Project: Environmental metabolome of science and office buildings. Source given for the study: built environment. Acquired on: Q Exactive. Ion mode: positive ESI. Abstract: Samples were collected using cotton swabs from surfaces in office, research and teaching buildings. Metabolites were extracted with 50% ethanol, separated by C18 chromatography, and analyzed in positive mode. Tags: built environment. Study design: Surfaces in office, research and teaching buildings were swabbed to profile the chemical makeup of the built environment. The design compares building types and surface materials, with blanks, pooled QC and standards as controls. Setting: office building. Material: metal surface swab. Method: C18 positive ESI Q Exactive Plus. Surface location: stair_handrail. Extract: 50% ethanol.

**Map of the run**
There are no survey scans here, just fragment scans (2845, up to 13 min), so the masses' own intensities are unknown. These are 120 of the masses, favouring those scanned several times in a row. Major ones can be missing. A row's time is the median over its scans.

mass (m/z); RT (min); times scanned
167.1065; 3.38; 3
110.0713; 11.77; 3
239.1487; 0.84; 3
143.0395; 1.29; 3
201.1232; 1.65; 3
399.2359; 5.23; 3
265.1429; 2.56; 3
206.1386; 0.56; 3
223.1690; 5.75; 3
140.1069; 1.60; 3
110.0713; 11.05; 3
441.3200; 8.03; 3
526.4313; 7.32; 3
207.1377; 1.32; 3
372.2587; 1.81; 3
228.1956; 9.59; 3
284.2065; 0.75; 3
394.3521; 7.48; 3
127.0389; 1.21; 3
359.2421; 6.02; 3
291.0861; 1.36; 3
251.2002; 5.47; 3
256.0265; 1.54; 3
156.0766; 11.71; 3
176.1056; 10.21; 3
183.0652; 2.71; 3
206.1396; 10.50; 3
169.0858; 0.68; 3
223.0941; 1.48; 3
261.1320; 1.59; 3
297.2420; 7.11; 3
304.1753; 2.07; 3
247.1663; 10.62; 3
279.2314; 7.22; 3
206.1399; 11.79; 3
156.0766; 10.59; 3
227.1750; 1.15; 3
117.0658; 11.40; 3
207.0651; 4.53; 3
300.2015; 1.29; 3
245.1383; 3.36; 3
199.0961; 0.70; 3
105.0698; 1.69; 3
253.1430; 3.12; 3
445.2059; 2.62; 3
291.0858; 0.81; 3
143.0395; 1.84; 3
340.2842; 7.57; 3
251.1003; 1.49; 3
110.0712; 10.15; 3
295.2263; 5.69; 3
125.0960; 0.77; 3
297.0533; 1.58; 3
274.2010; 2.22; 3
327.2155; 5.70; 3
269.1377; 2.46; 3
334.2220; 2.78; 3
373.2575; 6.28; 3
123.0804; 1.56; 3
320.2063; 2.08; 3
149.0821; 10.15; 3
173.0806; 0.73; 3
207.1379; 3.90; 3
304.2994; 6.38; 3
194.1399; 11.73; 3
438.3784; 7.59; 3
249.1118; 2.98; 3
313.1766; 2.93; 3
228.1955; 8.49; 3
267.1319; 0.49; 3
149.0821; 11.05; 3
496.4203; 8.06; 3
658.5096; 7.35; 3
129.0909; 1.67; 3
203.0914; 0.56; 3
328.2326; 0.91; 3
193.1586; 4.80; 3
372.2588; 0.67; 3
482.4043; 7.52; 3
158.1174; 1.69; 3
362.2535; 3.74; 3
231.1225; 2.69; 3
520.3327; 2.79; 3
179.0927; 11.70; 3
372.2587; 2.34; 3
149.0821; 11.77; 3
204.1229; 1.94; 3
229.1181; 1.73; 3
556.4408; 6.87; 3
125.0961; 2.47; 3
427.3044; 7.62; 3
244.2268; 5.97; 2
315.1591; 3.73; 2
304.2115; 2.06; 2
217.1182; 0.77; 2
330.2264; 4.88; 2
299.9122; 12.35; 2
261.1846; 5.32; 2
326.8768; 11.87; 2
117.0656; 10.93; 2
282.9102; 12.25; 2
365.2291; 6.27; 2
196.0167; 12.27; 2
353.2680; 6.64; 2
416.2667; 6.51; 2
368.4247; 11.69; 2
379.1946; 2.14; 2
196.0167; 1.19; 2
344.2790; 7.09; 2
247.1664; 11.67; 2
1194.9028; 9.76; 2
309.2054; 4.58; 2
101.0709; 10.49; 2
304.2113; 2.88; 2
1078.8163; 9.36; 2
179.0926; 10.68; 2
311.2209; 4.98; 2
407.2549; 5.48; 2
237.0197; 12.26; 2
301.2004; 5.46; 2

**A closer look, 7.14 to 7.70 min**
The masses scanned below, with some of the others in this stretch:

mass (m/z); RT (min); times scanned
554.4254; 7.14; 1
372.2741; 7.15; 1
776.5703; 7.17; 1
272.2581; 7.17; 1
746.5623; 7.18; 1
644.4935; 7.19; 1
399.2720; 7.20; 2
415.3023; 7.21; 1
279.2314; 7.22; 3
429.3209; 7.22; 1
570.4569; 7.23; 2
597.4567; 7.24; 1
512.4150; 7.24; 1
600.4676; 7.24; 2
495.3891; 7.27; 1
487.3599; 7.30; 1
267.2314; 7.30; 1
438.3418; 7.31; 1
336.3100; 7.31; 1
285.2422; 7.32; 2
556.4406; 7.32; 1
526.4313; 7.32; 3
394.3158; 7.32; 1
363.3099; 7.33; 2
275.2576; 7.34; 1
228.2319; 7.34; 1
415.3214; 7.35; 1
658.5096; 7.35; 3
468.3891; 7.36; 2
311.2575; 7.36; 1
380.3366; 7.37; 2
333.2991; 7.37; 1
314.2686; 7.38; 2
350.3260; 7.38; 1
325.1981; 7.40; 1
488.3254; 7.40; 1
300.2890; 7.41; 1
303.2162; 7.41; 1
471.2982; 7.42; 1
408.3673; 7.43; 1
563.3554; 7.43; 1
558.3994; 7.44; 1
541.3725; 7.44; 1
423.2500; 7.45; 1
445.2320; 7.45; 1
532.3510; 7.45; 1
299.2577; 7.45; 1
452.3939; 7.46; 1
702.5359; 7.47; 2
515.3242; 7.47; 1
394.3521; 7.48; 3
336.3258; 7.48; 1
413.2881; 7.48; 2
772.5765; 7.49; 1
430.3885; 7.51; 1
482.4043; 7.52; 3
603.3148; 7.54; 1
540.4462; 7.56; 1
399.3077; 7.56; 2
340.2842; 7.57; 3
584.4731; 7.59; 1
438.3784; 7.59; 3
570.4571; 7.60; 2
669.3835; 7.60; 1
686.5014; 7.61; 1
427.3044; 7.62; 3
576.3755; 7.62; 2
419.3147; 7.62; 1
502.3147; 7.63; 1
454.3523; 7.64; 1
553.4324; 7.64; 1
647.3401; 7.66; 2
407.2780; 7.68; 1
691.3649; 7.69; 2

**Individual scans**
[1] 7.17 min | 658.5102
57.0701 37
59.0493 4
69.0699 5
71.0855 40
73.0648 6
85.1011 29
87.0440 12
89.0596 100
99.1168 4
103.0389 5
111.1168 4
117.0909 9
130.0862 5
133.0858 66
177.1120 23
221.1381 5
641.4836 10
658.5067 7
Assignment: Composition C33H72NO11+; not identified further. Class: Organooxygen compounds.
Fragment ions: m/z 658.5067 C33H72NO11+ precursor; m/z 641.4836 C33H69O11+ loss of NH3; m/z 221.1381 C10H21O5+; m/z 177.1120 C8H17O4+; m/z 133.0858 C6H13O3+; m/z 117.0909 C6H13O2+; m/z 111.1168 C8H15+; m/z 103.0389 C4H7O3+; m/z 99.1168 C7H15+; m/z 89.0596 C4H9O2+; m/z 87.0440 C4H7O2+; m/z 85.1011 C6H13+; m/z 73.0648 C4H9O+; m/z 71.0855 C5H11+; m/z 69.0699 C5H9+; m/z 59.0493 C3H7O+; m/z 57.0701 C4H9+

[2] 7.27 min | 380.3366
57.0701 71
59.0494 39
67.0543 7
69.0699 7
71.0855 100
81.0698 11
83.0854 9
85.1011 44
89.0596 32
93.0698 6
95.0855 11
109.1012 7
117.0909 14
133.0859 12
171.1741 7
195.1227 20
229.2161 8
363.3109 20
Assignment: Ion C20H46NO5+, likely [M+NH4]+ of C20H42O5; structure open. Class: Organooxygen compounds.
Fragment ions: m/z 363.3109 C20H43O5+ loss of NH3; m/z 195.1227 C8H19O5+; m/z 171.1741 C11H23O+; m/z 117.0909 C6H13O2+; m/z 109.1012 C8H13+; m/z 95.0855 C7H11+; m/z 93.0698 C7H9+; m/z 85.1011 C6H13+; m/z 83.0854 C6H11+; m/z 81.0698 C6H9+; m/z 71.0855 C5H11+; m/z 69.0699 C5H9+; m/z 67.0543 C5H7+; m/z 59.0494 C3H7O+; m/z 57.0701 C4H9+

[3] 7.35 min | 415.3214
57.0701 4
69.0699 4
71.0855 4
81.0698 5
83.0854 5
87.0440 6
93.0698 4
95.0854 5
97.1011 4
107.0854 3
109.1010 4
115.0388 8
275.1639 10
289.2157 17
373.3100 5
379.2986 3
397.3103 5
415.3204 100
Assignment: Ion formula probably C27H43O3+.
Fragment ions: m/z 415.3204 C27H43O3+ precursor; m/z 397.3103 C27H41O2+ loss of H2O; m/z 379.2986 C27H39O+ loss of 2 H2O; m/z 373.3100 C25H41O2+ loss of C2H2O; m/z 289.2157 C19H29O2+; m/z 275.1639 C17H23O3+; m/z 115.0388 C5H7O3+; m/z 109.1010 C8H13+; m/z 107.0854 C8H11+; m/z 97.1011 C7H13+; m/z 95.0854 C7H11+; m/z 93.0698 C7H9+; m/z 87.0440 C4H7O2+; m/z 83.0854 C6H11+; m/z 81.0698 C6H9+; m/z 71.0855 C5H11+; m/z 69.0699 C5H9+; m/z 57.0701 C4H9+

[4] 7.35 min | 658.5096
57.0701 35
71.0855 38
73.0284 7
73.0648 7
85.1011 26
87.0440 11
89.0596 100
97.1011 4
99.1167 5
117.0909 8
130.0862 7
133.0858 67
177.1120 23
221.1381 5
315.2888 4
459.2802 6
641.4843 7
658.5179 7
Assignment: Composition C33H72NO11+; not identified further. Class: Organooxygen compounds.
Fragment ions: m/z 641.4843 C33H69O11+ loss of NH3; m/z 459.2802 C20H43O11+; m/z 315.2888 C19H39O3+; m/z 221.1381 C10H21O5+; m/z 177.1120 C8H17O4+; m/z 133.0858 C6H13O3+; m/z 117.0909 C6H13O2+; m/z 99.1167 C7H15+; m/z 97.1011 C7H13+; m/z 89.0596 C4H9O2+; m/z 87.0440 C4H7O2+; m/z 85.1011 C6H13+; m/z 73.0648 C4H9O+; m/z 73.0284 C3H5O2+; m/z 71.0855 C5H11+; m/z 57.0701 C4H9+

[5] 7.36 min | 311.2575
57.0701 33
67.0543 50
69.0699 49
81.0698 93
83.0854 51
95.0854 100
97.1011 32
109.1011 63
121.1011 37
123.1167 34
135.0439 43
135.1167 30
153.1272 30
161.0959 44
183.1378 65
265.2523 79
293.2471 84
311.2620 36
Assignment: Composition C19H35O3+; not identified further.
Fragment ions: m/z 293.2471 C19H33O2+ loss of H2O; m/z 265.2523 C18H33O+ loss of CH2O2; m/z 183.1378 C11H19O2+; m/z 161.0959 C11H13O+; m/z 153.1272 C10H17O+; m/z 135.1167 C10H15+; m/z 123.1167 C9H15+; m/z 121.1011 C9H13+; m/z 109.1011 C8H13+; m/z 97.1011 C7H13+; m/z 95.0854 C7H11+; m/z 83.0854 C6H11+; m/z 81.0698 C6H9+; m/z 69.0699 C5H9+; m/z 67.0543 C5H7+; m/z 57.0701 C4H9+

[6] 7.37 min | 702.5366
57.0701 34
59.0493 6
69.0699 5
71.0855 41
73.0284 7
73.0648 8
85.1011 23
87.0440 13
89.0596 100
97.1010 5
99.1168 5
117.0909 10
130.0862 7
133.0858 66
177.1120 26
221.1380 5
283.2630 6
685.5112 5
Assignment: Ion C35H76NO12+, likely [M+NH4]+ of C35H72O12; structure open. Class: Organooxygen compounds.
Fragment ions: m/z 685.5112 C35H73O12+ loss of NH3; m/z 283.2630 C18H35O2+; m/z 221.1380 C10H21O5+; m/z 177.1120 C8H17O4+; m/z 133.0858 C6H13O3+; m/z 117.0909 C6H13O2+; m/z 99.1168 C7H15+; m/z 97.1010 C7H13+; m/z 89.0596 C4H9O2+; m/z 87.0440 C4H7O2+; m/z 85.1011 C6H13+; m/z 73.0648 C4H9O+; m/z 73.0284 C3H5O2+; m/z 71.0855 C5H11+; m/z 69.0699 C5H9+; m/z 59.0493 C3H7O+; m/z 57.0701 C4H9+

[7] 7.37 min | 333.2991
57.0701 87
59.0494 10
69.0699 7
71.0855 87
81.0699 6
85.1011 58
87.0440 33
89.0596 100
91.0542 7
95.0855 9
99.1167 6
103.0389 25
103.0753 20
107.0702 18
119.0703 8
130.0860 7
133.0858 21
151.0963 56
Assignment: Tentatively 2-[2-(2-tridecoxyethoxy)ethoxy]ethanol, CCCCCCCCCCCCCOCCOCCOCCO or a related isomer (C19H40O4, [M+H]+). Class: Organooxygen compounds.
Fragment ions: m/z 151.0963 C6H15O4+; m/z 119.0703 C5H11O3+; m/z 107.0702 C4H11O3+; m/z 103.0753 C5H11O2+; m/z 103.0389 C4H7O3+; m/z 99.1167 C7H15+; m/z 95.0855 C7H11+; m/z 91.0542 C7H7+; m/z 87.0440 C4H7O2+; m/z 85.1011 C6H13+; m/z 81.0699 C6H9+; m/z 71.0855 C5H11+; m/z 69.0699 C5H9+; m/z 59.0494 C3H7O+; m/z 57.0701 C4H9+

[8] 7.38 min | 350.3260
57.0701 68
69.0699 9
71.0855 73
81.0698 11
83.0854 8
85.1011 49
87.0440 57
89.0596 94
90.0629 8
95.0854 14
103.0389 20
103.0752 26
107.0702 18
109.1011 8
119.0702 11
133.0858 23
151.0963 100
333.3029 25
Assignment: Elutes with scan 7, and together they fit one molecule, C19H40O4, as [M+H]+ there and [M+NH4]+ here. Tentatively 2-[2-(2-tridecoxyethoxy)ethoxy]ethanol, CCCCCCCCCCCCCOCCOCCOCCO or a related isomer (C19H40O4, [M+NH4]+). Class: Organooxygen compounds.
Fragment ions: m/z 151.0963 C6H15O4+; m/z 119.0702 C5H11O3+; m/z 109.1011 C8H13+; m/z 107.0702 C4H11O3+; m/z 103.0752 C5H11O2+; m/z 103.0389 C4H7O3+; m/z 95.0854 C7H11+; m/z 87.0440 C4H7O2+; m/z 85.1011 C6H13+; m/z 83.0854 C6H11+; m/z 81.0698 C6H9+; m/z 71.0855 C5H11+; m/z 69.0699 C5H9+; m/z 57.0701 C4H9+

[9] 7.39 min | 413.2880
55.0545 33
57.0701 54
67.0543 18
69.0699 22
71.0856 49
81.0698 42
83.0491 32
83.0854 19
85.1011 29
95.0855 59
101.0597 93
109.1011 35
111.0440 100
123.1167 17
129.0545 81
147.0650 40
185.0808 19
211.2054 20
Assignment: Ion formula probably C23H41O6+.
Fragment ions: m/z 211.2054 C14H27O+; m/z 185.0808 C9H13O4+; m/z 147.0650 C6H11O4+; m/z 129.0545 C6H9O3+; m/z 123.1167 C9H15+; m/z 111.0440 C6H7O2+; m/z 109.1011 C8H13+; m/z 101.0597 C5H9O2+; m/z 95.0855 C7H11+; m/z 85.1011 C6H13+; m/z 83.0854 C6H11+; m/z 83.0491 C5H7O+; m/z 81.0698 C6H9+; m/z 71.0856 C5H11+; m/z 69.0699 C5H9+; m/z 67.0543 C5H7+; m/z 57.0701 C4H9+; m/z 55.0545 C4H7+

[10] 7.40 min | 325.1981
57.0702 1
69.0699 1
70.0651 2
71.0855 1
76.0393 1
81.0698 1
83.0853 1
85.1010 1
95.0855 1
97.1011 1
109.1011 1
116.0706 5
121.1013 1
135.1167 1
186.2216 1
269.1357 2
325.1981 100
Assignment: Neutral losses: C4H8 to 269.1357. By mass alone: 135.1167 C10H15+, 121.1013 C9H13+, 116.0706 C5H10NO2+, 109.1011 C8H13+, 97.1011 C7H13+, 95.0855 C7H11+, 85.1010 C6H13+, 83.0853 C6H11+, 81.0698 C6H9+, 76.0393 C2H6NO2+, 71.0855 C5H11+, 70.0651 C4H8N+, 69.0699 C5H9+, 57.0702 C4H9+. Often a marker: 70.0651 (proline immonium); isomers are possible.

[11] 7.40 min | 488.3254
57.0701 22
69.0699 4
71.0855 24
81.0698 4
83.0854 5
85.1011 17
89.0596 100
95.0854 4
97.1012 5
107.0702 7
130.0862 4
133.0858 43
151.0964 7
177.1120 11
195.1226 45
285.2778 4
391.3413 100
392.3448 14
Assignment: Likely CCCCCCCCCCCCCCOCCOCCOCCOCCOS(=O)(=O)O or a close isomer (C22H46O8S, [M+NH4]+). Class: Organic sulfuric acids and derivatives.
Fragment ions: m/z 391.3413 C22H47O5+ loss of H3NO3S; m/z 195.1226 C8H19O5+; m/z 177.1120 C8H17O4+; m/z 151.0964 C6H15O4+; m/z 133.0858 C6H13O3+; m/z 107.0702 C4H11O3+; m/z 97.1012 C7H13+; m/z 95.0854 C7H11+; m/z 89.0596 C4H9O2+; m/z 85.1011 C6H13+; m/z 83.0854 C6H11+; m/z 81.0698 C6H9+; m/z 71.0855 C5H11+; m/z 57.0701 C4H9+

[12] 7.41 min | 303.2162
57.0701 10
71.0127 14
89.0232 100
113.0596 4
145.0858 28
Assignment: [M+H]+ of C16H30O5; best candidate, uncertain: dibutyl 2-butoxybutanedioate, CCCCOC(=O)CC(OCCCC)C(=O)OCCCC.
Possible structures for C16H30O5 [M+H]+ (probability): dibutyl 2-butoxybutanedioate, CCCCOC(=O)CC(OCCCC)C(=O)OCCCC, p=0.60; bis(2-methylpropyl) 2-(2-methylpropoxy)butanedioate, CC(C)COC(=O)CC(OCC(C)C)C(=O)OCC(C)C, p=0.09; not listed, p=0.31
Fragment ions: m/z 145.0858 C7H13O3+; m/z 113.0596 C6H9O2+; m/z 89.0232 C3H5O3+; m/z 71.0127 C3H3O2+; m/z 57.0701 C4H9+

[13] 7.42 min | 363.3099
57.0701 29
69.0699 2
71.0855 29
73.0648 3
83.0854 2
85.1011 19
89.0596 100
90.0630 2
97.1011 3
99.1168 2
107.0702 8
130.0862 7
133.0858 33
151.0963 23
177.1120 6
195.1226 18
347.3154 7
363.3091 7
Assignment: Comes out with scan 2, and the two masses fit one molecule, C20H42O5, as [M+NH4]+ there and [M+H]+ here. Putatively 3,6,9,12-Tetraoxatetracosan-1-ol (C20H42O5, [M+H]+): CCCCCCCCCCCCOCCOCCOCCOCCO Chain, branch and double-bond positions are not determined.
Fragment ions: m/z 363.3091 C20H43O5+ precursor; m/z 195.1226 C8H19O5+; m/z 151.0963 C6H15O4+; m/z 107.0702 C4H11O3+; m/z 99.1168 C7H15+; m/z 97.1011 C7H13+; m/z 85.1011 C6H13+; m/z 83.0854 C6H11+; m/z 73.0648 C4H9O+; m/z 71.0855 C5H11+; m/z 69.0699 C5H9+; m/z 57.0701 C4H9+

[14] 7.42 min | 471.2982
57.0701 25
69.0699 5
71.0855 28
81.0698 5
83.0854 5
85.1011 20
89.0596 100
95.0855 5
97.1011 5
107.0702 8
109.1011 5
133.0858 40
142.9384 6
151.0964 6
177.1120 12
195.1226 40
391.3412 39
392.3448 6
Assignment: Appears at about the same time as scan 11, and together they fit one molecule, C22H46O8S, as [M+NH4]+ there and [M+H]+ here. So this ion is probably C22H47O8S+.
Possible structures for C22H46O8S [M+H]+ (probability): CCCCCCCCCCCCCCOCCOCCOCCOCCOS(=O)(=O)O, p=0.49; not listed, p=0.51
Fragment ions: m/z 391.3412 C22H47O5+ loss of SO3; m/z 195.1226 C8H19O5+; m/z 177.1120 C8H17O4+; m/z 151.0964 C6H15O4+; m/z 133.0858 C6H13O3+; m/z 109.1011 C8H13+; m/z 107.0702 C4H11O3+; m/z 97.1011 C7H13+; m/z 95.0855 C7H11+; m/z 89.0596 C4H9O2+; m/z 85.1011 C6H13+; m/z 83.0854 C6H11+; m/z 81.0698 C6H9+; m/z 71.0855 C5H11+; m/z 69.0699 C5H9+; m/z 57.0701 C4H9+

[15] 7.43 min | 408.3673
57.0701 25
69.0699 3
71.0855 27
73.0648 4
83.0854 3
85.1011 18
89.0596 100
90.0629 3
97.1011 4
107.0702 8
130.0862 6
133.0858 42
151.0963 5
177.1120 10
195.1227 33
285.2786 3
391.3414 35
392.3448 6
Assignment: Tentatively 2-[2-[2-(2-tetradecoxyethoxy)ethoxy]ethoxy]ethanol, CCCCCCCCCCCCCCOCCOCCOCCOCCO or a related isomer (C22H46O5, [M+NH4]+). Class: Organooxygen compounds.
Fragment ions: m/z 391.3414 C22H47O5+ loss of NH3; m/z 195.1227 C8H19O5+; m/z 151.0963 C6H15O4+; m/z 107.0702 C4H11O3+; m/z 85.1011 C6H13+; m/z 71.0855 C5H11+; m/z 57.0701 C4H9+

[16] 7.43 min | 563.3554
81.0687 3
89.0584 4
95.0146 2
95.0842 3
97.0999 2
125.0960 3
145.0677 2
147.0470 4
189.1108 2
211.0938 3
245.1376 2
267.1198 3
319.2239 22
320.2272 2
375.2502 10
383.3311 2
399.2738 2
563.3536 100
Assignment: Ion formula probably C30H52NaO8+.
Fragment ions: m/z 563.3536 C30H52NaO8+ precursor; m/z 399.2738 C22H39O6+; m/z 383.3311 C27H43O+; m/z 375.2502 C21H36NaO4+; m/z 319.2239 C18H32NaO3+; m/z 267.1198 C12H20NaO5+; m/z 245.1376 C12H21O5+; m/z 211.0938 C9H16NaO4+; m/z 125.0960 C8H13O+

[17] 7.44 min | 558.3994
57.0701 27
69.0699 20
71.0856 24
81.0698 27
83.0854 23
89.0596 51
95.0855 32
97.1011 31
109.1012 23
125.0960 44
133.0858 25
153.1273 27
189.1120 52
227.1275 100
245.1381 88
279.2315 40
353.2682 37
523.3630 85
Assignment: Ion formula probably C30H56NO8+.
Fragment ions: m/z 523.3630 C30H51O7+ loss of H2O + NH3; m/z 353.2682 C21H37O4+; m/z 279.2315 C18H31O2+; m/z 245.1381 C12H21O5+; m/z 227.1275 C12H19O4+; m/z 189.1120 C9H17O4+; m/z 153.1273 C10H17O+; m/z 125.0960 C8H13O+; m/z 109.1012 C8H13+; m/z 97.1011 C7H13+; m/z 95.0855 C7H11+; m/z 83.0854 C6H11+; m/z 81.0698 C6H9+; m/z 71.0856 C5H11+; m/z 69.0699 C5H9+; m/z 57.0701 C4H9+

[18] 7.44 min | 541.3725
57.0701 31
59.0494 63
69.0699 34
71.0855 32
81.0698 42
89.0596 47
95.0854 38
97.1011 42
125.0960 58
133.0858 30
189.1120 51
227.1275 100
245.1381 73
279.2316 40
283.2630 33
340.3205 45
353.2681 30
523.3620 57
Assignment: Ion formula probably C30H53O8+.
Fragment ions: m/z 523.3620 C30H51O7+ loss of H2O; m/z 353.2681 C21H37O4+; m/z 283.2630 C18H35O2+; m/z 279.2316 C18H31O2+; m/z 245.1381 C12H21O5+; m/z 227.1275 C12H19O4+; m/z 189.1120 C9H17O4+; m/z 125.0960 C8H13O+; m/z 97.1011 C7H13+; m/z 95.0854 C7H11+; m/z 81.0698 C6H9+; m/z 71.0855 C5H11+; m/z 69.0699 C5H9+; m/z 59.0494 C3H7O+; m/z 57.0701 C4H9+

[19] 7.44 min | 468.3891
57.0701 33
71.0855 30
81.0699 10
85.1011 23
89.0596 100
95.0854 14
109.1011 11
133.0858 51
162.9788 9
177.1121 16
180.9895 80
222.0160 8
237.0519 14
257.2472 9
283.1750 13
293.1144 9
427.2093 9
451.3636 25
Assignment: Ion C24H54NO7+, likely [M+NH4]+ of C24H50O7; structure open. Class: Organooxygen compounds.
Possible structures for C24H50O7 [M+NH4]+ (probability): Hexaethylene glycol monododecyl ether, CCCCCCCCCCCCOCCOCCOCCOCCOCCOCCO, p=0.44; not listed, p=0.56
Fragment ions: m/z 451.3636 C24H51O7+ loss of NH3; m/z 283.1750 C12H27O7+; m/z 257.2472 C16H33O2+; m/z 109.1011 C8H13+; m/z 95.0854 C7H11+; m/z 85.1011 C6H13+; m/z 81.0699 C6H9+; m/z 71.0855 C5H11+; m/z 57.0701 C4H9+

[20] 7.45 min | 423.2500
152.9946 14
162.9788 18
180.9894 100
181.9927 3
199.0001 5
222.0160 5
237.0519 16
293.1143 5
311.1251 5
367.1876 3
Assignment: Likely dibutyl 2-dibutoxyphosphorylbutanedioate, CCCCOC(=O)CC(C(=O)OCCCC)P(=O)(OCCCC)OCCCC (C20H39O7P, [M+H]+).
Possible structures for C20H39O7P [M+H]+ (probability): dibutyl 2-dibutoxyphosphorylbutanedioate, CCCCOC(=O)CC(C(=O)OCCCC)P(=O)(OCCCC)OCCCC, p=0.75; not listed, p=0.25
Fragment ions: m/z 311.1251 C12H24O7P+; m/z 293.1143 C12H22O6P+; m/z 237.0519 C8H14O6P+; m/z 199.0001 C4H8O7P+; m/z 180.9894 C4H6O6P+; m/z 162.9788 C4H4O5P+; m/z 152.9946 C3H6O5P+

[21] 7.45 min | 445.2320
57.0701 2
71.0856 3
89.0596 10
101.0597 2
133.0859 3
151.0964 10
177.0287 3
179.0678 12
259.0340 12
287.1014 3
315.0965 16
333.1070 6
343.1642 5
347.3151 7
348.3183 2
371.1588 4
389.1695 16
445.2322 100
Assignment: Comes out with scan 20, and the two masses fit one molecule, C20H39O7P, as [M+H]+ there and [M+Na]+ here. [M+Na]+ of C20H39O7P; best candidate, uncertain: dibutyl 2-dibutoxyphosphorylbutanedioate, CCCCOC(=O)CC(C(=O)OCCCC)P(=O)(OCCCC)OCCCC. Class: Organic phosphonic acids and derivatives.
Possible structures for C20H39O7P [M+Na]+ (probability): dibutyl 2-dibutoxyphosphorylbutanedioate, CCCCOC(=O)CC(C(=O)OCCCC)P(=O)(OCCCC)OCCCC, p=0.51; CC(C)COC(=O)CC(C(=O)OCC(C)C)P(=O)(OCC(C)C)OCC(C)C (in silico), p=0.06; not listed, p=0.43
Fragment ions: m/z 445.2322 C20H39NaO7P+ precursor; m/z 389.1695 C16H31NaO7P+ loss of C4H8; m/z 371.1588 C16H29NaO6P+ loss of C4H10O; m/z 343.1642 C15H29NaO5P+; m/z 333.1070 C12H23NaO7P+; m/z 315.0965 C12H21NaO6P+; m/z 287.1014 C11H21NaO5P+; m/z 259.0340 C8H13NaO6P+; m/z 179.0678 C8H12NaO3+; m/z 177.0287 C4H11NaO4P+; m/z 151.0964 C6H15O4+; m/z 133.0859 C6H13O3+; m/z 101.0597 C5H9O2+; m/z 89.0596 C4H9O2+; m/z 71.0856 C5H11+; m/z 57.0701 C4H9+

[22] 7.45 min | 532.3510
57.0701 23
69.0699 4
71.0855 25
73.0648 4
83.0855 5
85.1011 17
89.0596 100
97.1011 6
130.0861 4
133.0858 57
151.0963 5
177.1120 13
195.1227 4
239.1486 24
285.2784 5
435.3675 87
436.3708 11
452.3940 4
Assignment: Tentatively CCCCCCCCCCCCCCOCCOCCOCCOCCOCCOS(=O)(=O)O or a related isomer (C24H50O9S, [M+NH4]+). Class: Organic sulfuric acids and derivatives.
Fragment ions: m/z 435.3675 C24H51O6+ loss of H3NO3S; m/z 285.2784 C18H37O2+; m/z 239.1486 C10H23O6+; m/z 177.1120 C8H17O4+; m/z 151.0963 C6H15O4+; m/z 133.0858 C6H13O3+; m/z 97.1011 C7H13+; m/z 89.0596 C4H9O2+; m/z 85.1011 C6H13+; m/z 83.0855 C6H11+; m/z 73.0648 C4H9O+; m/z 71.0855 C5H11+; m/z 57.0701 C4H9+

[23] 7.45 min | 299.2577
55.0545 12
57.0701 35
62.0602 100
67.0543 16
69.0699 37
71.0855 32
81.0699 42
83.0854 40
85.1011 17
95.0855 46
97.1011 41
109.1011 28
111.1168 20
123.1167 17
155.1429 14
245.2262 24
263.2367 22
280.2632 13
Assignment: Composition C18H35O3+; not identified further. Class: Fatty Acyls.
Fragment ions: m/z 263.2367 C18H31O+ loss of 2 H2O; m/z 245.2262 C18H29+ loss of 3 H2O; m/z 155.1429 C10H19O+; m/z 123.1167 C9H15+; m/z 111.1168 C8H15+; m/z 109.1011 C8H13+; m/z 97.1011 C7H13+; m/z 95.0855 C7H11+; m/z 85.1011 C6H13+; m/z 83.0854 C6H11+; m/z 81.0699 C6H9+; m/z 71.0855 C5H11+; m/z 69.0699 C5H9+; m/z 67.0543 C5H7+; m/z 57.0701 C4H9+; m/z 55.0545 C4H7+

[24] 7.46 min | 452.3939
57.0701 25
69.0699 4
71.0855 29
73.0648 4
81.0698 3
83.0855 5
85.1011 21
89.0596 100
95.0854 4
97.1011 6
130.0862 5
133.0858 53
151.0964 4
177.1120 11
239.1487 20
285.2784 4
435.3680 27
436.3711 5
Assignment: Tentatively CCCCCCCCCCCCCCOCCOCCOCCOCCOCCO or a related isomer (C24H50O6, [M+NH4]+). Class: Organooxygen compounds.
Fragment ions: m/z 435.3680 C24H51O6+ loss of NH3; m/z 239.1487 C10H23O6+; m/z 151.0964 C6H15O4+; m/z 97.1011 C7H13+; m/z 85.1011 C6H13+; m/z 83.0855 C6H11+; m/z 73.0648 C4H9O+; m/z 71.0855 C5H11+; m/z 69.0699 C5H9+; m/z 57.0701 C4H9+

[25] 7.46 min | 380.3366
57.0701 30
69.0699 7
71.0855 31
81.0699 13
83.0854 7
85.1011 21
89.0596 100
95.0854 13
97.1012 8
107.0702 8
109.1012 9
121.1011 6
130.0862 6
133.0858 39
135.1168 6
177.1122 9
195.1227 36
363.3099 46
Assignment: Comes out with scan 13, and together they fit one molecule, C20H42O5, as [M+H]+ there and [M+NH4]+ here. Likely 3,6,9,12-Tetraoxatetracosan-1-ol, CCCCCCCCCCCCOCCOCCOCCOCCO or a close isomer (C20H42O5, [M+NH4]+). Class: Organooxygen compounds.
Fragment ions: m/z 363.3099 C20H43O5+ loss of NH3; m/z 195.1227 C8H19O5+; m/z 135.1168 C10H15+; m/z 121.1011 C9H13+; m/z 109.1012 C8H13+; m/z 107.0702 C4H11O3+; m/z 97.1012 C7H13+; m/z 95.0854 C7H11+; m/z 85.1011 C6H13+; m/z 83.0854 C6H11+; m/z 81.0699 C6H9+; m/z 71.0855 C5H11+; m/z 69.0699 C5H9+; m/z 57.0701 C4H9+

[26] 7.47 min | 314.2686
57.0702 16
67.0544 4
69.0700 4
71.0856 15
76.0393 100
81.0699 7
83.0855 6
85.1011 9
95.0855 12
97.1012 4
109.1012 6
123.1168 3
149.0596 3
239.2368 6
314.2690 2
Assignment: Neutral formula C18H35NO3 ([M+H]+); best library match N-palmitoylglycine, SMILES CCCCCCCCCCCCCCCC(=O)NCC(=O)O. Chain isomers are possible. Class: Organic acids and derivatives / Carboxylic acids and derivatives.
Fragment ions: m/z 314.2690 C18H36NO3+ precursor; m/z 123.1168 C9H15+; m/z 109.1012 C8H13+; m/z 97.1012 C7H13+; m/z 95.0855 C7H11+; m/z 85.1011 C6H13+; m/z 83.0855 C6H11+; m/z 81.0699 C6H9+; m/z 76.0393 C2H6NO2+; m/z 71.0856 C5H11+; m/z 69.0700 C5H9+; m/z 67.0544 C5H7+; m/z 57.0702 C4H9+

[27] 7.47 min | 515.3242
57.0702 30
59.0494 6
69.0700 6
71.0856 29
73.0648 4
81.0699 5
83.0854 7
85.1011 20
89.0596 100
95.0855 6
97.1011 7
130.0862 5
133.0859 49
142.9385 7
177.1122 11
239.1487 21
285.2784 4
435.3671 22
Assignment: Elutes with scan 22, and together they fit one molecule, C24H50O9S, as [M+NH4]+ there and [M+H]+ here. So this ion is probably C24H51O9S+.
Possible structures for C24H50O9S [M+H]+ (probability): CCCCCCCCCCCCCCOCCOCCOCCOCCOCCOS(=O)(=O)O, p=0.29; not listed, p=0.71
Fragment ions: m/z 435.3671 C24H51O6+ loss of SO3; m/z 285.2784 C18H37O2+; m/z 239.1487 C10H23O6+; m/z 177.1122 C8H17O4+; m/z 133.0859 C6H13O3+; m/z 97.1011 C7H13+; m/z 95.0855 C7H11+; m/z 89.0596 C4H9O2+; m/z 85.1011 C6H13+; m/z 83.0854 C6H11+; m/z 81.0699 C6H9+; m/z 73.0648 C4H9O+; m/z 71.0856 C5H11+; m/z 69.0700 C5H9+; m/z 59.0494 C3H7O+; m/z 57.0702 C4H9+

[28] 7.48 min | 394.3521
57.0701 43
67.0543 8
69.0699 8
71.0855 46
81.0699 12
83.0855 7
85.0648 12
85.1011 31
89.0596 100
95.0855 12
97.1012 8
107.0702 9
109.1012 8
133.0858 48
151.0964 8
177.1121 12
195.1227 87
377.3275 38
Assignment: Ion C21H48NO5+, likely [M+NH4]+ of C21H44O5; structure open. Class: Organooxygen compounds.
Fragment ions: m/z 195.1227 C8H19O5+; m/z 151.0964 C6H15O4+; m/z 109.1012 C8H13+; m/z 107.0702 C4H11O3+; m/z 97.1012 C7H13+; m/z 95.0855 C7H11+; m/z 85.1011 C6H13+; m/z 85.0648 C5H9O+; m/z 83.0855 C6H11+; m/z 81.0699 C6H9+; m/z 71.0855 C5H11+; m/z 69.0699 C5H9+; m/z 67.0543 C5H7+; m/z 57.0701 C4H9+

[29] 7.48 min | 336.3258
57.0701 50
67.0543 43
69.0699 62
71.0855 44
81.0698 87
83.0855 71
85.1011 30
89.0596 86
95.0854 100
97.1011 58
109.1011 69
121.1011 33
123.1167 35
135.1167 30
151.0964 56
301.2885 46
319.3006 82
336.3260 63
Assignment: Ion formula probably C22H42NO+.
Fragment ions: m/z 336.3260 C22H42NO+ precursor; m/z 301.2885 C22H37+ loss of H2O + NH3; m/z 135.1167 C10H15+; m/z 123.1167 C9H15+; m/z 121.1011 C9H13+; m/z 109.1011 C8H13+; m/z 97.1011 C7H13+; m/z 95.0854 C7H11+; m/z 85.1011 C6H13+; m/z 83.0855 C6H11+; m/z 81.0698 C6H9+; m/z 71.0855 C5H11+; m/z 69.0699 C5H9+; m/z 67.0543 C5H7+; m/z 57.0701 C4H9+

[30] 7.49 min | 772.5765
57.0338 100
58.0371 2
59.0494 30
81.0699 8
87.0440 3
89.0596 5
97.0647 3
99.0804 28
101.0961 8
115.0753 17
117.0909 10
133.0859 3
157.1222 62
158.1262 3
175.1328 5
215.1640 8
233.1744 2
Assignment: Ion C39H82NO13+, likely [M+NH4]+ of C39H78O13; structure open.
Possible structures for C39H78O13 [M+NH4]+ (probability): C=CCOCC(C)OCC(C)OCC(C)OCC(C)OCC(C)OCC(C)OCC(C)OCC(C)OCC(C)OCC(C)OCC(C)OCC(C)O (in silico), p=0.13; C=CCOC(C)COC(C)COC(C)COC(C)COC(C)COC(C)COC(C)COC(C)COC(C)COC(C)COC(C)COC(C)CO (in silico), p=0.06; not listed, p=0.81
Fragment ions: m/z 215.1640 C12H23O3+; m/z 175.1328 C9H19O3+; m/z 157.1222 C9H17O2+; m/z 117.0909 C6H13O2+; m/z 115.0753 C6H11O2+; m/z 101.0961 C6H13O+; m/z 99.0804 C6H11O+; m/z 89.0596 C4H9O2+; m/z 81.0699 C6H9+; m/z 59.0494 C3H7O+; m/z 57.0338 C3H5O+

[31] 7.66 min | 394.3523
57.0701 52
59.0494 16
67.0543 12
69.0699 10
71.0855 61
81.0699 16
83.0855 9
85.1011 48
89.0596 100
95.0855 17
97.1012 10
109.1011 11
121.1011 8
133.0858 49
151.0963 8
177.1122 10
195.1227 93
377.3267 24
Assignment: Ion C21H48NO5+, likely [M+NH4]+ of C21H44O5; structure open. Class: Organooxygen compounds.
Fragment ions: m/z 377.3267 C21H45O5+ loss of NH3; m/z 195.1227 C8H19O5+; m/z 151.0963 C6H15O4+; m/z 121.1011 C9H13+; m/z 109.1011 C8H13+; m/z 97.1012 C7H13+; m/z 95.0855 C7H11+; m/z 85.1011 C6H13+; m/z 83.0855 C6H11+; m/z 81.0699 C6H9+; m/z 71.0855 C5H11+; m/z 69.0699 C5H9+; m/z 67.0543 C5H7+; m/z 59.0494 C3H7O+; m/z 57.0701 C4H9+

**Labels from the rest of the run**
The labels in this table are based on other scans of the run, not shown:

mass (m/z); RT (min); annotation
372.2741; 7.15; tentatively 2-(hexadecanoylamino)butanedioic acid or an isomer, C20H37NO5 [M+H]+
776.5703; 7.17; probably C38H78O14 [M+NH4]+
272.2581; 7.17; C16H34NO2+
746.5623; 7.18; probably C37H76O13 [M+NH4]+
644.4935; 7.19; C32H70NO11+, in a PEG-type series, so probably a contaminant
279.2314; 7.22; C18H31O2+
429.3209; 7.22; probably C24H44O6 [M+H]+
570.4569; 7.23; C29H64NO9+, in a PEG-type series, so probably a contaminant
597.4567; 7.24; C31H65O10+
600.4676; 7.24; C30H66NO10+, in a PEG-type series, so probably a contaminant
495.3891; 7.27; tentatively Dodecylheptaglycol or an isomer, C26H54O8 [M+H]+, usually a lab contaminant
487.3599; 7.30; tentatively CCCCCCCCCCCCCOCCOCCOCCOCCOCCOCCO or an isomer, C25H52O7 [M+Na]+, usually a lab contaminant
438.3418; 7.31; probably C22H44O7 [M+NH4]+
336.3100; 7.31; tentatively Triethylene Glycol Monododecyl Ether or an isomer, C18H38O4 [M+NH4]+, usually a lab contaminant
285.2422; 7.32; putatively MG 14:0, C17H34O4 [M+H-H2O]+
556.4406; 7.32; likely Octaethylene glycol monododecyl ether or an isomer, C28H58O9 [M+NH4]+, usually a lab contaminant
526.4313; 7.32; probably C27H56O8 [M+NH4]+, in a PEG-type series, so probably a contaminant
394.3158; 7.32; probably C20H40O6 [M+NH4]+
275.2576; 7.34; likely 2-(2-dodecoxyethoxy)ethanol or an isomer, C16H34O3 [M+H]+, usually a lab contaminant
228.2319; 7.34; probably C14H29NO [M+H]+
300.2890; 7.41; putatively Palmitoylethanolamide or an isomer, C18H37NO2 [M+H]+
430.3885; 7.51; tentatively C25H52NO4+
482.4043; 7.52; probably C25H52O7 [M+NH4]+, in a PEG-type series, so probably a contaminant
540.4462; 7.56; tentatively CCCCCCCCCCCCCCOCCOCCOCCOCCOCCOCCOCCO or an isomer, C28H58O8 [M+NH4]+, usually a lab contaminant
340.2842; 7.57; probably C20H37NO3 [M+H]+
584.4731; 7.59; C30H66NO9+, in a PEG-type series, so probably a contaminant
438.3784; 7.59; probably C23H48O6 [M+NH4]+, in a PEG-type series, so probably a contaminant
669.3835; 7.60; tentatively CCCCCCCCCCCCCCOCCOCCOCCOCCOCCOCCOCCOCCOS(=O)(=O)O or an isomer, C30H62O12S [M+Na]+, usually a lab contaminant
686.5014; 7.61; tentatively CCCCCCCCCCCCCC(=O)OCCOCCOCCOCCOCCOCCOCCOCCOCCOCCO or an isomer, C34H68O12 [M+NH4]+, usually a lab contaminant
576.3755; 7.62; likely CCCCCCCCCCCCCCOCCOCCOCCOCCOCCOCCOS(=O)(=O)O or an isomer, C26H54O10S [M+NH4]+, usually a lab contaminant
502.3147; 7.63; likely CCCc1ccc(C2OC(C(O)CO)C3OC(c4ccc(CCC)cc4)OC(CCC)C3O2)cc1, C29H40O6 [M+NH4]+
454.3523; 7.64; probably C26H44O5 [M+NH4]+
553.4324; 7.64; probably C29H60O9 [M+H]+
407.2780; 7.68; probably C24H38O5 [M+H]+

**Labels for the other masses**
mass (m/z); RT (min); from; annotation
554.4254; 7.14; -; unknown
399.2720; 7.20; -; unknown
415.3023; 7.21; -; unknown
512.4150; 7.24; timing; probably [M+NH4]+ of the molecule that gives 495.3891 (tentatively Dodecylheptaglycol or an isomer), usually a lab contaminant
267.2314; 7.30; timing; probably [M+H-2H2O]+ of the molecule that gives 285.2422 (putatively MG 14:0)
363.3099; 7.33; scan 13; putatively 3,6,9,12-Tetraoxatetracosan-1-ol or an isomer, C20H42O5 [M+H]+, usually a lab contaminant
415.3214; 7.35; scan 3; tentatively C27H43O3+
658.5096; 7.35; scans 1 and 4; C33H72NO11+
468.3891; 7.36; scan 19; probably C24H50O7 [M+NH4]+, in a PEG-type series, so probably a contaminant
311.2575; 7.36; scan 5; C19H35O3+
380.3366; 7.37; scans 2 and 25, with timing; probably [M+NH4]+ of the molecule that gives 363.3099 (putatively 3,6,9,12-Tetraoxatetracosan-1-ol or an isomer), usually a lab contaminant
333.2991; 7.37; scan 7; tentatively 2-[2-(2-tridecoxyethoxy)ethoxy]ethanol or an isomer, C19H40O4 [M+H]+, usually a lab contaminant
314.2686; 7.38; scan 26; putatively N-palmitoylglycine or an isomer, C18H35NO3 [M+H]+
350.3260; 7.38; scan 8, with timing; probably [M+NH4]+ of the molecule that gives 333.2991 (tentatively 2-[2-(2-tridecoxyethoxy)ethoxy]ethanol or an isomer), usually a lab contaminant
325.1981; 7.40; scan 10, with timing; probably [M+Na]+ of the molecule that gives 303.2162 (tentatively dibutyl 2-butoxybutanedioate), usually a lab contaminant
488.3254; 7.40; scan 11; likely CCCCCCCCCCCCCCOCCOCCOCCOCCOS(=O)(=O)O or an isomer, C22H46O8S [M+NH4]+, usually a lab contaminant
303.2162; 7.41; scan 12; tentatively dibutyl 2-butoxybutanedioate, C16H30O5 [M+H]+, usually a lab contaminant
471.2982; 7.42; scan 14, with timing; probably [M+H]+ of the molecule that gives 488.3254 (likely CCCCCCCCCCCCCCOCCOCCOCCOCCOS(=O)(=O)O or an isomer), usually a lab contaminant
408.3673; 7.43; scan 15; tentatively 2-[2-[2-(2-tetradecoxyethoxy)ethoxy]ethoxy]ethanol or an isomer, C22H46O5 [M+NH4]+, usually a lab contaminant
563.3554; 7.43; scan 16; tentatively C30H52NaO8+
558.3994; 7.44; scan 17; tentatively C30H56NO8+
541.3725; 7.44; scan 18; tentatively C30H53O8+
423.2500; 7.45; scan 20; likely dibutyl 2-dibutoxyphosphorylbutanedioate, C20H39O7P [M+H]+, usually a lab contaminant
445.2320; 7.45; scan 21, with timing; probably [M+Na]+ of the molecule that gives 423.2500 (likely dibutyl 2-dibutoxyphosphorylbutanedioate), usually a lab contaminant
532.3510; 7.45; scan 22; tentatively CCCCCCCCCCCCCCOCCOCCOCCOCCOCCOS(=O)(=O)O or an isomer, C24H50O9S [M+NH4]+, usually a lab contaminant
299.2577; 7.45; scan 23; C18H35O3+
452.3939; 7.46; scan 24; tentatively CCCCCCCCCCCCCCOCCOCCOCCOCCOCCO or an isomer, C24H50O6 [M+NH4]+, usually a lab contaminant
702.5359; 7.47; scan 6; probably C35H72O12 [M+NH4]+
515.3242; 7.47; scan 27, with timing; probably [M+H]+ of the molecule that gives 532.3510 (tentatively CCCCCCCCCCCCCCOCCOCCOCCOCCOCCOS(=O)(=O)O or an isomer), usually a lab contaminant
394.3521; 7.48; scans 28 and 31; probably C21H44O5 [M+NH4]+, in a PEG-type series, so probably a contaminant
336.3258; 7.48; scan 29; tentatively C22H42NO+
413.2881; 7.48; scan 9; tentatively C23H41O6+
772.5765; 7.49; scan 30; probably C39H78O13 [M+NH4]+
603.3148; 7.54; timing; probably [M+2Na-H]+ of the molecule that gives 576.3755 (likely CCCCCCCCCCCCCCOCCOCCOCCOCCOCCOCCOS(=O)(=O)O or an isomer), usually a lab contaminant
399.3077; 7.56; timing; probably [M+Na]+ of the molecule that gives 394.3521 (C21H44O5), in a PEG-type series, so probably a contaminant
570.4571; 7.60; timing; probably [M+NH4]+ of the molecule that gives 553.4324 (C29H60O9)
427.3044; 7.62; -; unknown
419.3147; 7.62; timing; probably [M+H-H2O]+ of the molecule that gives 454.3523 (C26H44O5)
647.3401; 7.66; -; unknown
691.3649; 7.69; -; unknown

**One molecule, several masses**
- At 7.27 min, 2 masses probably come from one molecule, tentatively Dodecylheptaglycol or an isomer (C26H54O8), usually a lab contaminant: 495.3891 [M+H]+ and 512.4150 [M+NH4]+.
- At 7.32 min, 2 masses probably come from one molecule, putatively MG 14:0 (C17H34O4): 285.2422 [M+H-H2O]+ and 267.2314 [M+H-2H2O]+.
- At 7.33 min, 2 masses probably come from one molecule, putatively 3,6,9,12-Tetraoxatetracosan-1-ol or an isomer (C20H42O5), usually a lab contaminant: 363.3099 [M+H]+ and 380.3366 [M+NH4]+.
- At 7.37 min, 2 masses probably come from one molecule, tentatively 2-[2-(2-tridecoxyethoxy)ethoxy]ethanol or an isomer (C19H40O4), usually a lab contaminant: 333.2991 [M+H]+ and 350.3260 [M+NH4]+.
- At 7.40 min, 2 masses probably come from one molecule, likely CCCCCCCCCCCCCCOCCOCCOCCOCCOS(=O)(=O)O or an isomer (C22H46O8S), usually a lab contaminant: 488.3254 [M+NH4]+ and 471.2982 [M+H]+.
- At 7.41 min, 2 masses probably come from one molecule, tentatively dibutyl 2-butoxybutanedioate (C16H30O5), usually a lab contaminant: 303.2162 [M+H]+ and 325.1981 [M+Na]+.
- At 7.45 min, 2 masses probably come from one molecule, likely dibutyl 2-dibutoxyphosphorylbutanedioate (C20H39O7P), usually a lab contaminant: 423.2500 [M+H]+ and 445.2320 [M+Na]+.
- At 7.45 min, 2 masses probably come from one molecule, tentatively CCCCCCCCCCCCCCOCCOCCOCCOCCOCCOS(=O)(=O)O or an isomer (C24H50O9S), usually a lab contaminant: 532.3510 [M+NH4]+ and 515.3242 [M+H]+.
- At 7.48 min, 2 masses probably come from one molecule, C21H44O5, in a PEG-type series, so probably a contaminant: 394.3521 [M+NH4]+ and 399.3077 [M+Na]+.
- At 7.62 min, 2 masses probably come from one molecule, likely CCCCCCCCCCCCCCOCCOCCOCCOCCOCCOCCOS(=O)(=O)O or an isomer (C26H54O10S), usually a lab contaminant: 576.3755 [M+NH4]+ and 603.3148 [M+2Na-H]+.
- At 7.64 min, 2 masses probably come from one molecule, C26H44O5: 454.3523 [M+NH4]+ and 419.3147 [M+H-H2O]+.
- At 7.64 min, 2 masses probably come from one molecule, C29H60O9: 553.4324 [M+H]+ and 570.4571 [M+NH4]+.